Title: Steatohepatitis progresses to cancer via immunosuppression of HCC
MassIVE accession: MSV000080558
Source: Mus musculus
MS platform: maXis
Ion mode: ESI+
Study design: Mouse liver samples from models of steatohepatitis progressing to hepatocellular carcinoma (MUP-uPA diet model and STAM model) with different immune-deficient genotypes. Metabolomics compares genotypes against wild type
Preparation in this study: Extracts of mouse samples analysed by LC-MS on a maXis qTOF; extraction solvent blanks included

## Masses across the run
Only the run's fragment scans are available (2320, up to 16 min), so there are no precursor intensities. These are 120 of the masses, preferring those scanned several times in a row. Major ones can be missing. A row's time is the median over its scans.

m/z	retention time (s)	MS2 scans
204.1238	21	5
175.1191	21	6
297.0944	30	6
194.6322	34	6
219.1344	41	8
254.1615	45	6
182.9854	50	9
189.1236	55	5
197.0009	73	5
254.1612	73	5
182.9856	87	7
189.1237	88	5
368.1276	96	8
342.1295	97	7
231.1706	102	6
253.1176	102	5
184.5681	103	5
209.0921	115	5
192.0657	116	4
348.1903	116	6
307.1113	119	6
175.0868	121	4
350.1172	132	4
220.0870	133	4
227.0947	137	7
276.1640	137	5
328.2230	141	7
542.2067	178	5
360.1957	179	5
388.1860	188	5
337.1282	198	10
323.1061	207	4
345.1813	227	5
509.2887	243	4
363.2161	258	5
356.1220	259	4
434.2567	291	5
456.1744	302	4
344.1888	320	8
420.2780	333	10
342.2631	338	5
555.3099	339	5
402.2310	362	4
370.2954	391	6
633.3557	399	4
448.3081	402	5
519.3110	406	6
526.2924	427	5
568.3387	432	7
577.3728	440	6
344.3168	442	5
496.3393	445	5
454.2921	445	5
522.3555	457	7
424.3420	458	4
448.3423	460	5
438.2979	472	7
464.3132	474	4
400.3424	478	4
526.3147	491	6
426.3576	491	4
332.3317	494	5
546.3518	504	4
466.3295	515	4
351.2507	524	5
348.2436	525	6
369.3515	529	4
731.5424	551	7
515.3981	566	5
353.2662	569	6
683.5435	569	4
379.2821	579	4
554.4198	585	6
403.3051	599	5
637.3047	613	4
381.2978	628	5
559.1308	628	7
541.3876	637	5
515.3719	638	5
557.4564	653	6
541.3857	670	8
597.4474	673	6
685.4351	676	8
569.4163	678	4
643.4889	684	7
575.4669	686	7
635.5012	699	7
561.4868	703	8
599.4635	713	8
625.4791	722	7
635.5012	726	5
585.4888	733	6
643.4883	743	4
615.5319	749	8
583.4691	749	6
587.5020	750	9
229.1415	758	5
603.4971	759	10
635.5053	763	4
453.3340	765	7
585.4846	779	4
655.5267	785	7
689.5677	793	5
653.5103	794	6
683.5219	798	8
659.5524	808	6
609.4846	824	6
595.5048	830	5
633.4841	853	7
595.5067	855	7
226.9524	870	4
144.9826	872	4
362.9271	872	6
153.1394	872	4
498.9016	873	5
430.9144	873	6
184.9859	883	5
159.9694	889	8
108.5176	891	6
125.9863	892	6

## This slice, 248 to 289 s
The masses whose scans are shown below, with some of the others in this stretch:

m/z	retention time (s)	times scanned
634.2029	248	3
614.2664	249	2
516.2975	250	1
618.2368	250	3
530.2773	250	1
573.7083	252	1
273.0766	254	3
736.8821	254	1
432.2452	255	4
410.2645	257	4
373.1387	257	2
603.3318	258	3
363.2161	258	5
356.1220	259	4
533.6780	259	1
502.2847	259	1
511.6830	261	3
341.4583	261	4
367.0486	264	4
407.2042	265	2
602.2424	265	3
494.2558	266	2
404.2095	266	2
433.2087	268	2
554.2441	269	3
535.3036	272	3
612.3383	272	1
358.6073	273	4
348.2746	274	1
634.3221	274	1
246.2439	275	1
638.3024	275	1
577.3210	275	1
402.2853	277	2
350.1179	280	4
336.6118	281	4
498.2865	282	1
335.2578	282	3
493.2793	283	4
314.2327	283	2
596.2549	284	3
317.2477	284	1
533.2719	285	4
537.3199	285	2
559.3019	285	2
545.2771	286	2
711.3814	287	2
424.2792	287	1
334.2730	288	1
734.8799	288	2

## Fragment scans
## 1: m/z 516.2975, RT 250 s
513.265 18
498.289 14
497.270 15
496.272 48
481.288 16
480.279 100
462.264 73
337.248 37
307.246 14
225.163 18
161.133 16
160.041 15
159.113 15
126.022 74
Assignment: Fragments: 480.279 C26H42NO5S+, 126.022 C2H8NO3S+. C26H46NO7S+; most likely C26H45NO7S as [M+H]+. No structure assigned. Confidence 0.91.
Chance of each structure for C26H45NO7S [M+H]+:
taurohyocholic acid, CC(CCC(=O)NCCS(=O)(=O)O)C1CCC2C3C(O)C(O)C4CC(O)CCC4(C)C3CCC12C (0.07)
CC(CCC(=O)NCCS(=O)(=O)O)C1CCC2C3(O)CCC4CC(O)CCC4(C)C3CC(O)C12C (0.05)
CC(CCC(=O)O)C1CCC2C3C(O)CC4CC(NCCS(=O)(=O)O)CCC4(C)C3CC(O)C12C (0.04)
Taurocholic acid, CC(CCC(=O)NCCS(=O)(=O)O)C1CCC2C3C(O)CC4CC(O)CCC4(C)C3CC(O)C12C (0.03)
none of these (0.81)

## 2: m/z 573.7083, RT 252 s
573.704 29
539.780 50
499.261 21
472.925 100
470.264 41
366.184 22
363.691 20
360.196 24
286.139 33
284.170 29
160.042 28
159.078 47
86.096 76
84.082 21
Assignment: Low-mass fragments fit 86.096 C5H12N+, 84.082 C5H10N+. Commonly read as 86.096 (leucine or isoleucine immonium), 84.082 (lysine or pipecolate immonium), though other structures fit. No confident formula. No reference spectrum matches.

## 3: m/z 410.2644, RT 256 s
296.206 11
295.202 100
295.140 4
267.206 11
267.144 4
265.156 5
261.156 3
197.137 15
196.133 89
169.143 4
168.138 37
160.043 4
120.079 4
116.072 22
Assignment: Assigned ions: 295.202 C16H27N2O3+, 196.133 C11H18NO2+, 168.138 C10H18NO+. C21H36N3O5+; most likely C21H35N3O5 as [M+H]+. No structure assigned. Confidence 0.96.

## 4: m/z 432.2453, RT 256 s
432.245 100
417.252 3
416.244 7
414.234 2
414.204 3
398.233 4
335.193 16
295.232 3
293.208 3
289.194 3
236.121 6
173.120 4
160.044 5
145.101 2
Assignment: Comes out with scan 3, and together they fit one molecule, C21H35N3O5, as [M+H]+ there and [M+Na]+ here. That would make the ion C21H35N3NaO5+.

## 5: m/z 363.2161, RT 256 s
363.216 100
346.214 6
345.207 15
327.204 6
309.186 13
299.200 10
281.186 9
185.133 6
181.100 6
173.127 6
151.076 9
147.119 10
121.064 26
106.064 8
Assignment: The ion is C21H31O5+. Confidence 0.97.
Chance of each structure for C21H30O5 [M+H]+:
18-hydroxycorticosterone, CC12CCC(=O)C=C1CCC1C2C(O)CC2(CO)C(C(=O)CO)CCC12 (0.30)
17,21-dihydroxy-5beta-pregnane-3,11,20-trione, CC12CCC(=O)CC1CCC1C2C(=O)CC2(C)C1CCC2(O)C(=O)CO (0.16)
CC12CCC(O)CC1=CCC1C2C(O)CC2(C=O)C(C(=O)CO)CCC12 (0.09)
Hydrocortisone, CC12CCC(=O)C=C1CCC1C2C(O)CC2(C)C1CCC2(O)C(=O)CO (0.05)
CC12CCC(=O)C=C1CCC1C2C(O)CC2(C)C(C(O)C(=O)O)CCC12 (0.04)
none of these (0.36)

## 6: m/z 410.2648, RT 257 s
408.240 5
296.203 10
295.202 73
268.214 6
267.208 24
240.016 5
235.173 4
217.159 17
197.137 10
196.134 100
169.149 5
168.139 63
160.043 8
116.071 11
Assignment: Fragment formulas: 295.202 C16H27N2O3+, 267.208 C15H27N2O2+, 217.159 C15H21O+, 196.134 C11H18NO2+, 168.139 C10H18NO+, 116.071 C5H10NO2+. C21H36N3O5+; most likely C21H35N3O5 as [M+H]+. No structure assigned. Confidence 0.94.

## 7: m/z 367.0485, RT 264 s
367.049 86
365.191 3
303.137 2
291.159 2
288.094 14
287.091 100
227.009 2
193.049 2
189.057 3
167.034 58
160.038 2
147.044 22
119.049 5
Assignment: C16H15O8S+; most likely C16H14O8S as [M+H]+. No structure assigned. Confidence 0.97.

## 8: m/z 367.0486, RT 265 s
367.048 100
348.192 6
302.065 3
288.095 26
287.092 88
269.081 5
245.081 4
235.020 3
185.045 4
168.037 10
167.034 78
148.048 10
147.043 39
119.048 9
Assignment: C16H15O8S+; most likely C16H14O8S as [M+H]+. No structure assigned. Confidence 0.96.

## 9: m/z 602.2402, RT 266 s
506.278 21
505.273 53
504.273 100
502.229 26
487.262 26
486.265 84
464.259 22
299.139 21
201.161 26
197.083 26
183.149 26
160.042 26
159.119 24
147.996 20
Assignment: C26H45NNaO9S2+; most likely C26H45NO9S2 as [M+Na]+. No structure assigned. This scan alone may not settle the call. Confidence 0.75.
Chance of each structure for C26H45NO9S2 [M+Na]+:
Taurochenodeoxycholic acid 3-sulfate, CC(CCC(=O)NCCS(=O)(=O)O)C1CCC2C3C(O)CC4CC(OS(=O)(=O)O)CCC4(C)C3CCC12C (0.08)
Taurochenodeoxycholic acid 7-sulfate, CC(CCC(=O)NCCS(=O)(=O)O)C1CCC2C3C(OS(=O)(=O)O)CC4CC(O)CCC4(C)C3CCC12C (0.07)
taurodeoxycholic acid 3-sulfate, CC(CCC(=O)NCCS(=O)(=O)O)C1CCC2C3CCC4CC(OS(=O)(=O)O)CCC4(C)C3CC(O)C12C (0.03)
none of these (0.82)

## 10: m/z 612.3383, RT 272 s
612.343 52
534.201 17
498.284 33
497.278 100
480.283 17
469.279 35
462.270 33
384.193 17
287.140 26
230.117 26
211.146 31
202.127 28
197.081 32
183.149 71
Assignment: C32H46N5O7+; most likely C32H45N5O7 as [M+H]+. No structure assigned. This scan alone may not settle the call. Confidence 0.83.

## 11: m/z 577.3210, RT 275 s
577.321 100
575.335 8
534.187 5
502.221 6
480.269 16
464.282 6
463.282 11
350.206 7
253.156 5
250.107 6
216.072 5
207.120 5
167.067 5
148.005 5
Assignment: C27H46N4NaO8+; most likely C27H46N4O8 as [M+Na]+. No structure assigned. Another ion of the same compound would help confirm this. Confidence 0.87.

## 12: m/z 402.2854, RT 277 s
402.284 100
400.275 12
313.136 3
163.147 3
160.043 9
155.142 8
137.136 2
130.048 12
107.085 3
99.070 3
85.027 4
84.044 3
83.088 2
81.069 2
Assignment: The ion is C21H40NO6+. This scan alone may not settle the call.

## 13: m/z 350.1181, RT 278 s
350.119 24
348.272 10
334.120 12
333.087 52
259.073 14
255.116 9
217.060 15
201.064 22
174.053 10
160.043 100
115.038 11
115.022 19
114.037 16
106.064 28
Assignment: [M+H]+ of C16H19N3O4S; a weak lead is Ampicillin, CC1(C)SC2C(NC(=O)C(N)c3ccccc3)C(=O)N2C1C(=O)O or something close to it. Confidence 0.57.

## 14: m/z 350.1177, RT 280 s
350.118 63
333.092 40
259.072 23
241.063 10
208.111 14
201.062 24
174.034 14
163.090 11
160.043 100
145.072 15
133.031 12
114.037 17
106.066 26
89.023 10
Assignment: Neutral losses: NH3 to 333.092. Assigned ions: 333.092 C16H17N2O4S+, 160.043 C6H10NO2S+, 114.037 C5H8NS+, 106.066 C7H8N+. [M+H]+ of C16H19N3O4S; a weak lead is Ampicillin, CC1(C)SC2C(NC(=O)C(N)c3ccccc3)C(=O)N2C1C(=O)O or something close to it. Confidence 0.57.

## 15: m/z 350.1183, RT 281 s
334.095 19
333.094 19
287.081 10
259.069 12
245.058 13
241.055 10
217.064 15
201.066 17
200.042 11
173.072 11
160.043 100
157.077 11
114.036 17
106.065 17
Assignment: [M+H]+ of C16H19N3O4S; a weak lead is Ampicillin, CC1(C)SC2C(NC(=O)C(N)c3ccccc3)C(=O)N2C1C(=O)O or something close to it. Confidence 0.57. Class: Lactams.

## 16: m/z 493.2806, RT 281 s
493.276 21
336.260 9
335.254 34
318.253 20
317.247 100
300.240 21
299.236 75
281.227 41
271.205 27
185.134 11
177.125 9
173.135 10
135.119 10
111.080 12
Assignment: Neutral losses: C6H8O6 to 317.247. Fragments: 317.247 C21H33O2+, 299.236 C21H31O+, 281.227 C21H29+, 271.205 C19H27O+, 185.134 C14H17+, 111.080 C7H11O+. Ion formula probably C27H41O8+. Confidence 0.59.

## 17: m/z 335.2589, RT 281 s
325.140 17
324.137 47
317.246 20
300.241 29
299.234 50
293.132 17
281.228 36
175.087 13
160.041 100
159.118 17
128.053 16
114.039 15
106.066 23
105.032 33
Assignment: Neutral losses: H2O to 317.246, 3 H2O to 281.228. C21H35O3+; most likely C21H34O3 as [M+H]+. No structure assigned. Much of the strong signal is not assigned to this ion.

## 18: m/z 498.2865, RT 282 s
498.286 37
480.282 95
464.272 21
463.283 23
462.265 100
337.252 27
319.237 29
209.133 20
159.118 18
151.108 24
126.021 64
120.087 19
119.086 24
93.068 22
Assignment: Fragments: 480.282 C26H42NO5S+, 462.265 C26H40NO4S+, 337.252 C24H33O+, 126.021 C2H8NO3S+. The ion is C26H44NO6S+. Confidence 0.90. Class: Steroids and steroid derivatives.

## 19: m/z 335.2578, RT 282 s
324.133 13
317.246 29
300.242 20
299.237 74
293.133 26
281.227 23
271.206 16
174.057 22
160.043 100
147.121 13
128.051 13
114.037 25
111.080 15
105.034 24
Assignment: Neutral losses: H2O to 317.246, 2 H2O to 299.237, 3 H2O to 281.227. C21H35O3+; most likely C21H34O3 as [M+H]+. No structure assigned. Much of the strong signal is not assigned to this ion.

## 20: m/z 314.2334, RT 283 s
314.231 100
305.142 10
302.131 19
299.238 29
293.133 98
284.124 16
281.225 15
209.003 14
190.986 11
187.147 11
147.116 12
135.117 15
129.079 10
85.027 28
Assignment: Ion formula probably C17H32NO4+. This scan alone may not settle the call. Much of the strong signal is not assigned to this ion.

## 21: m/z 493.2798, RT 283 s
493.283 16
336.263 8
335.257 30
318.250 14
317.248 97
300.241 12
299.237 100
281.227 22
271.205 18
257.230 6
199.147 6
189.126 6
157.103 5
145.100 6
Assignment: Neutral losses: C6H8O6 to 317.248. Ion formula probably C27H41O8+. Confidence 0.59.

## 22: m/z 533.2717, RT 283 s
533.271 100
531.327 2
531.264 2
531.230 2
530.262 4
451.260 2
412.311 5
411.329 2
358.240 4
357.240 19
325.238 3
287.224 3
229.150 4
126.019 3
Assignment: Neutral losses: C6H8O6 to 357.240. Ion formula probably C27H42NaO9+.

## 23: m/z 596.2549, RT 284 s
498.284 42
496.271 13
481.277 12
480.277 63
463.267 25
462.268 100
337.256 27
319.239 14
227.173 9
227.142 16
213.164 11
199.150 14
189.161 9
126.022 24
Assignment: Peaks explained: 498.284 C26H44NO6S+, 463.267 C23H43O7S+. [M+H]+ of C26H45NO10S2; a weak lead is 3-Sulfocholyltaurine, CC(CCC(=O)NCCS(=O)(=O)O)C1CCC2C3C(O)CC4CC(OS(=O)(=O)O)CCC4(C)C3CC(O)C12C or something close to it. Confidence 0.51. Class: Steroids and steroid derivatives.
Chance of each structure for C26H45NO10S2 [M+H]+:
3-Sulfocholyltaurine, CC(CCC(=O)NCCS(=O)(=O)O)C1CCC2C3C(O)CC4CC(OS(=O)(=O)O)CCC4(C)C3CC(O)C12C (0.32)
CC(CCC(=O)NCCS(=O)(=O)O)C1CCC2C3C(OS(=O)(=O)O)CC4CC(O)CCC4(C)C3CC(O)C12C (0.07)
CC(CCC(=O)NCCS(=O)(=O)O)C1CCC2C3C(OS(=O)(=O)O)C(O)C4CC(O)CCC4(C)C3CCC12C (0.03)
none of these (0.58)

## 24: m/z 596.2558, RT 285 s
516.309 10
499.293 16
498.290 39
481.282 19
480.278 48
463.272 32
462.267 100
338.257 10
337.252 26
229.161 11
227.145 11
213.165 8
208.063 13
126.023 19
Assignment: [M+H]+ of C26H45NO10S2; a weak lead is 3-Sulfocholyltaurine, CC(CCC(=O)NCCS(=O)(=O)O)C1CCC2C3C(O)CC4CC(OS(=O)(=O)O)CCC4(C)C3CC(O)C12C or something close to it. Confidence 0.51.
Chance of each structure for C26H45NO10S2 [M+H]+:
3-Sulfocholyltaurine, CC(CCC(=O)NCCS(=O)(=O)O)C1CCC2C3C(O)CC4CC(OS(=O)(=O)O)CCC4(C)C3CC(O)C12C (0.32)
CC(CCC(=O)NCCS(=O)(=O)O)C1CCC2C3C(OS(=O)(=O)O)CC4CC(O)CCC4(C)C3CC(O)C12C (0.07)
CC(CCC(=O)NCCS(=O)(=O)O)C1CCC2C3C(OS(=O)(=O)O)C(O)C4CC(O)CCC4(C)C3CCC12C (0.03)
none of these (0.58)

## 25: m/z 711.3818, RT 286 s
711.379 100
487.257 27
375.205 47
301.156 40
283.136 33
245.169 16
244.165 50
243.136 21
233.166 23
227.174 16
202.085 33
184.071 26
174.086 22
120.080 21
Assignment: No confident formula. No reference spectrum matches.

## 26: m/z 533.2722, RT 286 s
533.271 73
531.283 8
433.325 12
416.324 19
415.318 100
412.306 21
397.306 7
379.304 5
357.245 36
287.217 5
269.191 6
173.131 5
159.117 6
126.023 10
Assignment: Ion formula probably C27H42NaO9+. This scan alone may not settle the call. Much of the strong signal is not assigned to this ion.

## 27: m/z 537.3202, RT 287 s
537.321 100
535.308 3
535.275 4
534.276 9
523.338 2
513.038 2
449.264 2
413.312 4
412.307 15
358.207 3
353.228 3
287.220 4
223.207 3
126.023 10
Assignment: C25H49N2O8S+; most likely C25H48N2O8S as [M+H]+. No structure assigned. Confidence 0.89. Class: Fatty Acyls. This scan alone may not settle the call.
Chance of each structure for C25H48N2O8S [M+H]+:
C[N+](C)(C)CC(CC(=O)[O-])OC(=O)CCCCCCCCCCCCCCC(=O)NCCS(=O)(=O)O (in silico) (0.15)
none of these (0.85)

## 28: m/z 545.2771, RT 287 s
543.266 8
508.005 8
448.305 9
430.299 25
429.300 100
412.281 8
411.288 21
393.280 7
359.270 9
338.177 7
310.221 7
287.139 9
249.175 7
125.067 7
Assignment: Ion formula probably C27H45O9S+. Confidence 0.87. Class: Steroids and steroid derivatives. This scan alone may not settle the call.

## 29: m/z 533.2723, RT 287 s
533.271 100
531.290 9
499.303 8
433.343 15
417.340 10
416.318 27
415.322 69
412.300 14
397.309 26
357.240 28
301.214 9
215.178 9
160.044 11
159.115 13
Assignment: Neutral losses: C6H8O6 to 357.240. Ion formula probably C27H42NaO9+. This scan alone may not settle the call.

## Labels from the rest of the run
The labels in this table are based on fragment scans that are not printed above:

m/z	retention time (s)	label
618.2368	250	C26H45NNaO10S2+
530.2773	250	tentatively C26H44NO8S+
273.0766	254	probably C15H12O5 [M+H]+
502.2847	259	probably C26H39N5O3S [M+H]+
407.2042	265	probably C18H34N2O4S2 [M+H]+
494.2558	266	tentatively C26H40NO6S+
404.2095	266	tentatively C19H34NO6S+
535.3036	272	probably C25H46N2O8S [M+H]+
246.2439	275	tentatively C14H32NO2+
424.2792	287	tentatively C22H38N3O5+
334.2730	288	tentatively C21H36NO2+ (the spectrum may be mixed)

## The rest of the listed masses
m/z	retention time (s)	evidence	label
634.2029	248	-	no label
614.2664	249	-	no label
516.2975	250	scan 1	probably C26H45NO7S [M+H]+
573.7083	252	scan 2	no label
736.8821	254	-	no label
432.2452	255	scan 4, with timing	probably [M+Na]+ of the molecule that gives 410.2645 (C21H35N3O5)
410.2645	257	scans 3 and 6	probably C21H35N3O5 [M+H]+
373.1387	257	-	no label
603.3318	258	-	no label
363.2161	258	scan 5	C21H31O5+
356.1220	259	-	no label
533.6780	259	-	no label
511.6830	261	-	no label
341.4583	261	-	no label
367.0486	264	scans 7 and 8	probably C16H14O8S [M+H]+
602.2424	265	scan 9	probably C26H45NO9S2 [M+Na]+
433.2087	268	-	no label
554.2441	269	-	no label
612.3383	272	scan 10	probably C32H45N5O7 [M+H]+
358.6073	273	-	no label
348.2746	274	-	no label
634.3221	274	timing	probably [M+Na]+ of the molecule that gives 612.3383 (C32H45N5O7)
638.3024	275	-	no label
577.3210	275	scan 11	probably C27H46N4O8 [M+Na]+
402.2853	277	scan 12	probably C21H40NO6+
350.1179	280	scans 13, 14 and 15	tentatively Ampicillin or an isomer, C16H19N3O4S [M+H]+
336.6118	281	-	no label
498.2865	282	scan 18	C26H44NO6S+
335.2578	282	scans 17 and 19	probably C21H34O3 [M+H]+ (the spectrum may be mixed)
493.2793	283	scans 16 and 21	tentatively C27H41O8+
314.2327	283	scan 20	tentatively C17H32NO4+ (the spectrum may be mixed)
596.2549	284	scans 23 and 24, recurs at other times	tentatively 3-Sulfocholyltaurine or an isomer, C26H45NO10S2 [M+H]+ (perhaps background, or a peak's tail)
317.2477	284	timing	probably [M+H-H2O]+ of the molecule that gives 335.2578 (C21H34O3)
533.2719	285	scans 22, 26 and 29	tentatively C27H42NaO9+
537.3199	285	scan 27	probably C25H48N2O8S [M+H]+
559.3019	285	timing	probably [M+Na]+ of the molecule that gives 537.3199 (C25H48N2O8S)
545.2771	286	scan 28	tentatively C27H45O9S+
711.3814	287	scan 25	no label
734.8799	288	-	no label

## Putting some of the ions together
- At 257 s, 2 masses probably come from one molecule, C21H35N3O5: 410.2645 [M+H]+ and 432.2452 [M+Na]+.
- At 272 s, 2 masses probably come from one molecule, C32H45N5O7: 612.3383 [M+H]+ and 634.3221 [M+Na]+.
- At 282 s, 2 masses probably come from one molecule, C21H34O3: 335.2578 [M+H]+ and 317.2477 [M+H-H2O]+.
- At 285 s, 2 masses probably come from one molecule, C25H48N2O8S: 537.3199 [M+H]+ and 559.3019 [M+Na]+.